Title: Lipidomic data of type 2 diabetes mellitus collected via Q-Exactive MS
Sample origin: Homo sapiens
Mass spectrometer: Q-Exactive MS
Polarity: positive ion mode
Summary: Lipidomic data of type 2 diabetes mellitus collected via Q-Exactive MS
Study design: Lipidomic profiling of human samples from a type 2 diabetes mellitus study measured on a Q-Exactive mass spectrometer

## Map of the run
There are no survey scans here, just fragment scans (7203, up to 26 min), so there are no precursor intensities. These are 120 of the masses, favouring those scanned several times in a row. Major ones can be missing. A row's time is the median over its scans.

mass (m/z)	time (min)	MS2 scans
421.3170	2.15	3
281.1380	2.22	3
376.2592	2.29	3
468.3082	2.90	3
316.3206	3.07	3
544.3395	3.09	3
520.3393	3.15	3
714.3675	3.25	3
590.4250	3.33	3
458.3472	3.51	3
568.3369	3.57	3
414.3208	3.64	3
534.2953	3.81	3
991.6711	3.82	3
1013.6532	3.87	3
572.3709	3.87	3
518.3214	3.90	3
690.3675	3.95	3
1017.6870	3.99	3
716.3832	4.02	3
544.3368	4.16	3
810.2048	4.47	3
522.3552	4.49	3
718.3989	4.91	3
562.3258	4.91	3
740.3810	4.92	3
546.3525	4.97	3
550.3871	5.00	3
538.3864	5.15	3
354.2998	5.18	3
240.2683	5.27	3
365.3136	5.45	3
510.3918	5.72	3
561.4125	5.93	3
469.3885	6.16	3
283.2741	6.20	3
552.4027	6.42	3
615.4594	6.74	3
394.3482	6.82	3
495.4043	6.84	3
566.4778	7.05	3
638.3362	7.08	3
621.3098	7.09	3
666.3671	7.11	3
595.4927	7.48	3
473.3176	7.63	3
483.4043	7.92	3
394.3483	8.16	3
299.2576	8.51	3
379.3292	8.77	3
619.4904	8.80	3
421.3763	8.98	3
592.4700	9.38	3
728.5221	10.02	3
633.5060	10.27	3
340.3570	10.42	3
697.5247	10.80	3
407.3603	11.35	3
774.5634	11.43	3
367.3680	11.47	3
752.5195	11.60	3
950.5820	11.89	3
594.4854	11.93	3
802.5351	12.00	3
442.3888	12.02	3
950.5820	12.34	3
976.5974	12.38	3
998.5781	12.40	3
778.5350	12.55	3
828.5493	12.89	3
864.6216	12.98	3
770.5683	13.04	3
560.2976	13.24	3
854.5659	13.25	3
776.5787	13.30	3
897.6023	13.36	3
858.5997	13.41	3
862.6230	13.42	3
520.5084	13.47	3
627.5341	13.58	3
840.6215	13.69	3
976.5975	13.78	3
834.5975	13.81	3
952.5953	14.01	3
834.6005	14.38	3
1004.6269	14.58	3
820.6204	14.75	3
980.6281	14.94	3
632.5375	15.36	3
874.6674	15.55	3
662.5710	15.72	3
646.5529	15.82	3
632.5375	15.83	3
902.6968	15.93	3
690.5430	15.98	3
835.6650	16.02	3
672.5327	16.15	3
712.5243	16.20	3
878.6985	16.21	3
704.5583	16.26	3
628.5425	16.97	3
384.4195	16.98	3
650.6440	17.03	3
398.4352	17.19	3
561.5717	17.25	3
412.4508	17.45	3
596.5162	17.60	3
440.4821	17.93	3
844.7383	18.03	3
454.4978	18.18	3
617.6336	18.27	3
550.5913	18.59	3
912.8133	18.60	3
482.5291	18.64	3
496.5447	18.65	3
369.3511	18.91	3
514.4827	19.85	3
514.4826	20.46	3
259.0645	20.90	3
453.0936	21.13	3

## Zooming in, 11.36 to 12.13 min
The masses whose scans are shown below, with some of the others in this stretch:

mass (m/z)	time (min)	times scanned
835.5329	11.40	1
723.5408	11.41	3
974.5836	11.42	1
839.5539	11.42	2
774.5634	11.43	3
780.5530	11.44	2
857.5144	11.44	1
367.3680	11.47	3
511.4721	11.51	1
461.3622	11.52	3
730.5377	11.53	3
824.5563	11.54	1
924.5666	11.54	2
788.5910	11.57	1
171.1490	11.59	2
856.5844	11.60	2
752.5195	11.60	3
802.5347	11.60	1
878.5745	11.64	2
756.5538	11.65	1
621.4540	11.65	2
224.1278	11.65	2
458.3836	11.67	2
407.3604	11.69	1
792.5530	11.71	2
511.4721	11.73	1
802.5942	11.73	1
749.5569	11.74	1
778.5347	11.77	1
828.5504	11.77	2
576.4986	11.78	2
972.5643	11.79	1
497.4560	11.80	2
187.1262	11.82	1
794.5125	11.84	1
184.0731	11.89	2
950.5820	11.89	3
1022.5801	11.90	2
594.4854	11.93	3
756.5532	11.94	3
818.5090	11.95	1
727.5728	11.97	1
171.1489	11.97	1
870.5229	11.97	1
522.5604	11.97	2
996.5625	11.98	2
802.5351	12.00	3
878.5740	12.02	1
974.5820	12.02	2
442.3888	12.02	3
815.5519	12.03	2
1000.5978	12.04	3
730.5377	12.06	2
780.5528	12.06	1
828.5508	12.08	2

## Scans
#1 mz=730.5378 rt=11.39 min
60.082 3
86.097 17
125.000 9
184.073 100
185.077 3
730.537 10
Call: phosphatidylcholine; PC 32:2; C40H76NO8P; [M+H]+.
Annotated peaks:
  730.537 C40H77NO8P+ precursor
  184.073 C5H15NO4P+
  125.000 C2H6O4P+
  86.097 C5H12N+

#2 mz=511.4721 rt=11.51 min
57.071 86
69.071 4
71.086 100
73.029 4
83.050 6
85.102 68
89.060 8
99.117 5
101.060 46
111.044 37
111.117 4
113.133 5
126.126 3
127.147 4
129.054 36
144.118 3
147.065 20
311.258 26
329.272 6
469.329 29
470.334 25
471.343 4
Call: Ion formula C32H63O4+; adduct and structure open.
Annotated peaks:
  311.258 C19H35O3+
  147.065 C6H11O4+
  129.054 C6H9O3+
  113.133 C8H17+
  111.117 C8H15+
  111.044 C6H7O2+
  101.060 C5H9O2+
  99.117 C7H15+
  85.102 C6H13+
  83.050 C5H7O+
  71.086 C5H11+
  57.071 C4H9+

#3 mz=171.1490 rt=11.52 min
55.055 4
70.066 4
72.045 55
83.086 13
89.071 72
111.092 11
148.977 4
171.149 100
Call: Likely formula C9H18N2O ([M+H]+, ion C9H19N2O+).
Annotated peaks:
  171.149 C9H19N2O+ precursor
  111.092 C6H11N2+
  89.071 C3H9N2O+
  83.086 C6H11+
  72.045 C3H6NO+
  70.066 C4H8N+
  55.055 C4H7+
Possible structures for C9H18N2O [M+H]+ (probability):
  3-Cyclohexyl-1,1-dimethylurea, CN(C)C(=O)NC1CCCCC1 (0.28)
  none of these (0.72)

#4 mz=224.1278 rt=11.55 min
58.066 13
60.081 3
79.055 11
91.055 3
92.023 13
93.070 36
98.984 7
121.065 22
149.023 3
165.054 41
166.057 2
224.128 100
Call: Ion formula C12H18NO3+; adduct and structure open.
Annotated peaks:
  224.128 C12H18NO3+ precursor
  165.054 C9H9O3+
  121.065 C8H9O+
  93.070 C7H9+
  91.055 C7H7+
  79.055 C6H7+
  60.081 C3H10N+
  58.066 C3H8N+
Possible structures for C12H18NO3 [M]+ (probability):
  tyrosine betaine, C[N+](C)(C)C(Cc1ccc(O)cc1)C(=O)O (0.10)
  C[N+](C)(C)CC(OC(=O)O)c1ccccc1 (in silico) (0.05)
  none of these (0.85)

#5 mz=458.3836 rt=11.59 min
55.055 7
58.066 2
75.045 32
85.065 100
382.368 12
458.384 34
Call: Ion formula probably C26H52NO5+.
Annotated peaks:
  458.384 C26H52NO5+ precursor
  382.368 C24H48NO2+
  85.065 C5H9O+
  75.045 C3H7O2+
  55.055 C4H7+

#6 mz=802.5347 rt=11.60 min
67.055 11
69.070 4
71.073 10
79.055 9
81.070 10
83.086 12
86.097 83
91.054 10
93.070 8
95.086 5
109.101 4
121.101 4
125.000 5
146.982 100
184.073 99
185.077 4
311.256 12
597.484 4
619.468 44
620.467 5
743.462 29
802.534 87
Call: Ion formula C44H78NNaO8P+; adduct and structure open. Likely class: Glycerophospholipids.
Annotated peaks:
  802.534 C44H78NNaO8P+ precursor
  743.462 C41H69NaO8P+
  619.468 C32H69NaO7P+
  311.256 C17H36NaO3+
  146.982 C2H5NaO4P+
  109.101 C8H13+
  95.086 C7H11+
  93.070 C7H9+
  91.054 C7H7+
  86.097 C5H12N+
  83.086 C6H11+
  81.070 C6H9+
  79.055 C6H7+
  69.070 C5H9+
  67.055 C5H7+

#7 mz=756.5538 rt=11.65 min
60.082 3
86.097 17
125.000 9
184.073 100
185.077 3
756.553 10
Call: phosphatidylcholine; PC 34:3; C42H78NO8P; [M+H]+.
Annotated peaks:
  756.553 C42H79NO8P+ precursor
  184.073 C5H15NO4P+
  125.000 C2H6O4P+
  86.097 C5H12N+

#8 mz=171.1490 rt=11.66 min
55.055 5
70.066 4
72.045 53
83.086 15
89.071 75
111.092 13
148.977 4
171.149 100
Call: Likely formula C9H18N2O ([M+H]+, ion C9H19N2O+).
Annotated peaks:
  171.149 C9H19N2O+ precursor
  111.092 C6H11N2+
  89.071 C3H9N2O+
  83.086 C6H11+
  72.045 C3H6NO+
  70.066 C4H8N+
  55.055 C4H7+
Possible structures for C9H18N2O [M+H]+ (probability):
  3-Cyclohexyl-1,1-dimethylurea, CN(C)C(=O)NC1CCCCC1 (0.28)
  none of these (0.72)

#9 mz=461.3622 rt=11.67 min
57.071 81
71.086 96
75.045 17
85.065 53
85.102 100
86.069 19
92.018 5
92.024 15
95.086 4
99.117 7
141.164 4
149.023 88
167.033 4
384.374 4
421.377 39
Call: Likely formula C29H48O4 ([M+H]+, ion C29H49O4+).
Annotated peaks:
  149.023 C8H5O3+
  99.117 C7H15+
  85.102 C6H13+
  85.065 C5H9O+
  75.045 C3H7O2+
  71.086 C5H11+
  57.071 C4H9+

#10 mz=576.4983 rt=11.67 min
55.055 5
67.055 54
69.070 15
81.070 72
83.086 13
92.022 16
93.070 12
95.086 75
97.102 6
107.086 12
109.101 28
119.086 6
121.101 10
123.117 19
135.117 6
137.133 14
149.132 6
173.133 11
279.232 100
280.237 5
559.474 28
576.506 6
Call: Likely formula C36H62O4 ([M+NH4]+, ion C36H66NO4+).
Annotated peaks:
  576.506 C36H66NO4+ precursor
  559.474 C36H63O4+
  279.232 C18H31O2+
  173.133 C13H17+
  149.132 C11H17+
  137.133 C10H17+
  135.117 C10H15+
  123.117 C9H15+
  121.101 C9H13+
  119.086 C9H11+
  109.101 C8H13+
  107.086 C8H11+
  97.102 C7H13+
  95.086 C7H11+
  93.070 C7H9+
  83.086 C6H11+
  81.070 C6H9+
  69.070 C5H9+
  67.055 C5H7+
  55.055 C4H7+
Possible structures for C36H62O4 [M+NH4]+ (probability):
  CCCCCC=CCC=CCCCCCCCC(=O)OC(C=CC=CCCCCCCCC(=O)O)CCCCC (0.07)
  CCCCCC=CCC=CCCCCCCCC(=O)OC(CCCCCCC=CCC=CCCCCC)C(=O)O (0.06)
  none of these (0.87)

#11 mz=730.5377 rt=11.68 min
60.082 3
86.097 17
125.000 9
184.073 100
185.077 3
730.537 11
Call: PC 32:2, C40H76NO8P, [M+H]+; phosphatidylcholine by its class-specific fragments.
Annotated peaks:
  730.537 C40H77NO8P+ precursor
  184.073 C5H15NO4P+
  125.000 C2H6O4P+
  86.097 C5H12N+

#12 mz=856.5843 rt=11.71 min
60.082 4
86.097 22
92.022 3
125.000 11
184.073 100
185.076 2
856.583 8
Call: Lipid: PC 42:9 (C50H82NO8P, [M+H]+).
Annotated peaks:
  856.583 C50H83NO8P+ precursor
  184.073 C5H15NO4P+
  125.000 C2H6O4P+
  86.097 C5H12N+

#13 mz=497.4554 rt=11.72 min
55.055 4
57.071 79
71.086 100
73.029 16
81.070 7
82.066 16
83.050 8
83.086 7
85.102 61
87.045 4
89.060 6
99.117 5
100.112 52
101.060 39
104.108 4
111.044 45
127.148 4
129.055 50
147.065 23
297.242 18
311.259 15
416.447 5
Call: Ion formula C31H61O4+; adduct and structure open. Likely class: Fatty Acyls.
Annotated peaks:
  311.259 C19H35O3+
  297.242 C18H33O3+
  147.065 C6H11O4+
  129.055 C6H9O3+
  111.044 C6H7O2+
  101.060 C5H9O2+
  99.117 C7H15+
  87.045 C4H7O2+
  85.102 C6H13+
  83.086 C6H11+
  83.050 C5H7O+
  81.070 C6H9+
  73.029 C3H5O2+
  71.086 C5H11+
  57.071 C4H9+
  55.055 C4H7+

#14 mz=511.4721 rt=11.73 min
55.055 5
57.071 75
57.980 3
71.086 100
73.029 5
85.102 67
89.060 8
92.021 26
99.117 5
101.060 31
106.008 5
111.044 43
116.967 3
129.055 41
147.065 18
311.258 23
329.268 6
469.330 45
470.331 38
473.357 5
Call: Ion formula C32H63O4+; adduct and structure open.
Annotated peaks:
  311.258 C19H35O3+
  147.065 C6H11O4+
  129.055 C6H9O3+
  111.044 C6H7O2+
  101.060 C5H9O2+
  99.117 C7H15+
  85.102 C6H13+
  73.029 C3H5O2+
  71.086 C5H11+
  57.071 C4H9+
  55.055 C4H7+

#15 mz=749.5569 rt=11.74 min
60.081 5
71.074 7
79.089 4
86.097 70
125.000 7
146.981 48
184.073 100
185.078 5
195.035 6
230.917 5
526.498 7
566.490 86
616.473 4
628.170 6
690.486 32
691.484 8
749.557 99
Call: Ion formula C41H79N2NaO6P+; adduct and structure open.
Annotated peaks:
  749.557 C41H79N2NaO6P+ precursor
  690.486 C38H70NNaO6P+
  86.097 C5H12N+
  60.081 C3H10N+

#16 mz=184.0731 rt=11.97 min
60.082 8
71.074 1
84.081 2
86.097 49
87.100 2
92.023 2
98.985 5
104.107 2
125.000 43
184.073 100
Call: Ion formula C5H15NO4P+; adduct and structure open. May be an in-source fragment.
Annotated peaks:
  184.073 C5H15NO4P+ precursor
  125.000 C2H6O4P+
  98.985 H4O4P+
  86.097 C5H12N+
  84.081 C5H10N+
  60.082 C3H10N+

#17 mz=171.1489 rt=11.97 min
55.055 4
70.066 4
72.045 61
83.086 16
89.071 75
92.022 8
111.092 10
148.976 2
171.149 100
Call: Likely formula C9H18N2O ([M+H]+, ion C9H19N2O+).
Annotated peaks:
  171.149 C9H19N2O+ precursor
  111.092 C6H11N2+
  89.071 C3H9N2O+
  83.086 C6H11+
  72.045 C3H6NO+
  70.066 C4H8N+
  55.055 C4H7+
Possible structures for C9H18N2O [M+H]+ (probability):
  3-Cyclohexyl-1,1-dimethylurea, CN(C)C(=O)NC1CCCCC1 (0.28)
  none of these (0.72)

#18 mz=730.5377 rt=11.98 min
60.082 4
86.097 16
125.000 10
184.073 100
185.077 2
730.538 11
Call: Level 3: PC 32:2 | C40H76NO8P | [M+H]+. Sum composition; the individual chains are not resolved.
Annotated peaks:
  730.538 C40H77NO8P+ precursor
  184.073 C5H15NO4P+
  125.000 C2H6O4P+
  86.097 C5H12N+

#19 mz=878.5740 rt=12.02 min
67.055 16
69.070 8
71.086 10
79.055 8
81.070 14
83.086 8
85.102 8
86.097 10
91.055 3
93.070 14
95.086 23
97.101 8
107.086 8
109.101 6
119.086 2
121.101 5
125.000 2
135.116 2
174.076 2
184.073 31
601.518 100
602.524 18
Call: Fragments are those of a phosphatidylinositol. Mass fits PI 36:3, C45H81O13P, as [M+NH4]+.
Annotated peaks:
  121.101 C9H13+
  109.101 C8H13+
  107.086 C8H11+
  97.101 C7H13+
  95.086 C7H11+
  93.070 C7H9+
  85.102 C6H13+
  83.086 C6H11+
  81.070 C6H9+
  79.055 C6H7+
  71.086 C5H11+
  69.070 C5H9+
  67.055 C5H7+

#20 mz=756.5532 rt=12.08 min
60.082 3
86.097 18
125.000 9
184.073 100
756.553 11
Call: phosphatidylcholine; PC 34:3; C42H78NO8P; [M+H]+.
Annotated peaks:
  756.553 C42H79NO8P+ precursor
  184.073 C5H15NO4P+
  125.000 C2H6O4P+
  86.097 C5H12N+

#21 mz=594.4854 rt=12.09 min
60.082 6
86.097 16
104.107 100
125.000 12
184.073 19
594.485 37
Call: Ion formula C32H69NO6P+; adduct and structure open.
Annotated peaks:
  594.485 C32H69NO6P+ precursor
  184.073 C5H15NO4P+
  125.000 C2H6O4P+
  104.107 C5H14NO+
  86.097 C5H12N+
  60.082 C3H10N+

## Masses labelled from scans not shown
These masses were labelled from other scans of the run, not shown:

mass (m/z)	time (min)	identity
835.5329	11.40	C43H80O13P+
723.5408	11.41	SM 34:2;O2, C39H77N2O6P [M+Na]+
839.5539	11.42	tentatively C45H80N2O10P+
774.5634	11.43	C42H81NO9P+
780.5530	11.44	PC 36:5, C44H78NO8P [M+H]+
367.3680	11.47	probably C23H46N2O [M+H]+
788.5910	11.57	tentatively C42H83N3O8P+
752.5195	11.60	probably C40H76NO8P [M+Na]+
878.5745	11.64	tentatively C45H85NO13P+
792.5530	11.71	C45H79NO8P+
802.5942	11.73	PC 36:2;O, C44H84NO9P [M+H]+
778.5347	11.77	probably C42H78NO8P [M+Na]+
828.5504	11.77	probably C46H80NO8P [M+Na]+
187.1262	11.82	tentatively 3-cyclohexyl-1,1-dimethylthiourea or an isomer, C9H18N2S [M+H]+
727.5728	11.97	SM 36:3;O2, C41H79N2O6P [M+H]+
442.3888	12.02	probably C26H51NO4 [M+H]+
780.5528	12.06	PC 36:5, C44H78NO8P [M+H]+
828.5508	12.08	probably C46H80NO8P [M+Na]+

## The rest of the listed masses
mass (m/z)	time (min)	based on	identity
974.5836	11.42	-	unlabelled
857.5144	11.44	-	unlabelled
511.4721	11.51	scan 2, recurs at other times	C32H63O4+ (perhaps background, or a peak's tail)
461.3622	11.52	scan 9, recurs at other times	probably C29H48O4 [M+H]+ (perhaps background, or a peak's tail)
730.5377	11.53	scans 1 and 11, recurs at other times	PC 32:2, C40H76NO8P [M+H]+ (perhaps background, or a peak's tail)
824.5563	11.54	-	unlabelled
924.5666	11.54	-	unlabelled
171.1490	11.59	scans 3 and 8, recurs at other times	probably C9H18N2O [M+H]+ (perhaps background, or a peak's tail)
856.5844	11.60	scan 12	PC 42:9, C50H82NO8P [M+H]+
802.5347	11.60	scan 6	C44H78NNaO8P+
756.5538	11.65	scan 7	PC 34:3, C42H78NO8P [M+H]+
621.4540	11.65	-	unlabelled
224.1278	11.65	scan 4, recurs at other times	C12H18NO3+ (perhaps background, or a peak's tail)
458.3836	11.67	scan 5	tentatively C26H52NO5+
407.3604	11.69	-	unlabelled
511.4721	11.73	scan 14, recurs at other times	C32H63O4+ (perhaps background, or a peak's tail)
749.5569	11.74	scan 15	C41H79N2NaO6P+
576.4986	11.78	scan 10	probably C36H62O4 [M+NH4]+
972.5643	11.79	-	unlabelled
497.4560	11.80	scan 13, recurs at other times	C31H61O4+ (perhaps background, or a peak's tail)
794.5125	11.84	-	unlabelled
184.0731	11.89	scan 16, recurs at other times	C5H15NO4P+ (perhaps background, or a peak's tail)
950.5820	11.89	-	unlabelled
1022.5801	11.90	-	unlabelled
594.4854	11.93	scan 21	C32H69NO6P+
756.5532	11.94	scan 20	PC 34:3, C42H78NO8P [M+H]+
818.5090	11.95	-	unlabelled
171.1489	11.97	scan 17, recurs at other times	probably C9H18N2O [M+H]+ (perhaps background, or a peak's tail)
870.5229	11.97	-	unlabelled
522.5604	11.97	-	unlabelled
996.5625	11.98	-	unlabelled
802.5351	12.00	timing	probably [M+Na]+ of the molecule that gives 780.5528 (PC 36:5)
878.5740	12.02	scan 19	PI 36:3, C45H81O13P [M+NH4]+
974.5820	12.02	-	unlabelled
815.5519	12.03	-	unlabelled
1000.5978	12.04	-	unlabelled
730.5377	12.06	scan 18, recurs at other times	PC 32:2, C40H76NO8P [M+H]+ (perhaps background, or a peak's tail)

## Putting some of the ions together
- At 12.06 min, 2 masses probably come from one molecule, PC 36:5 (C44H78NO8P): 780.5528 [M+H]+ and 802.5351 [M+Na]+.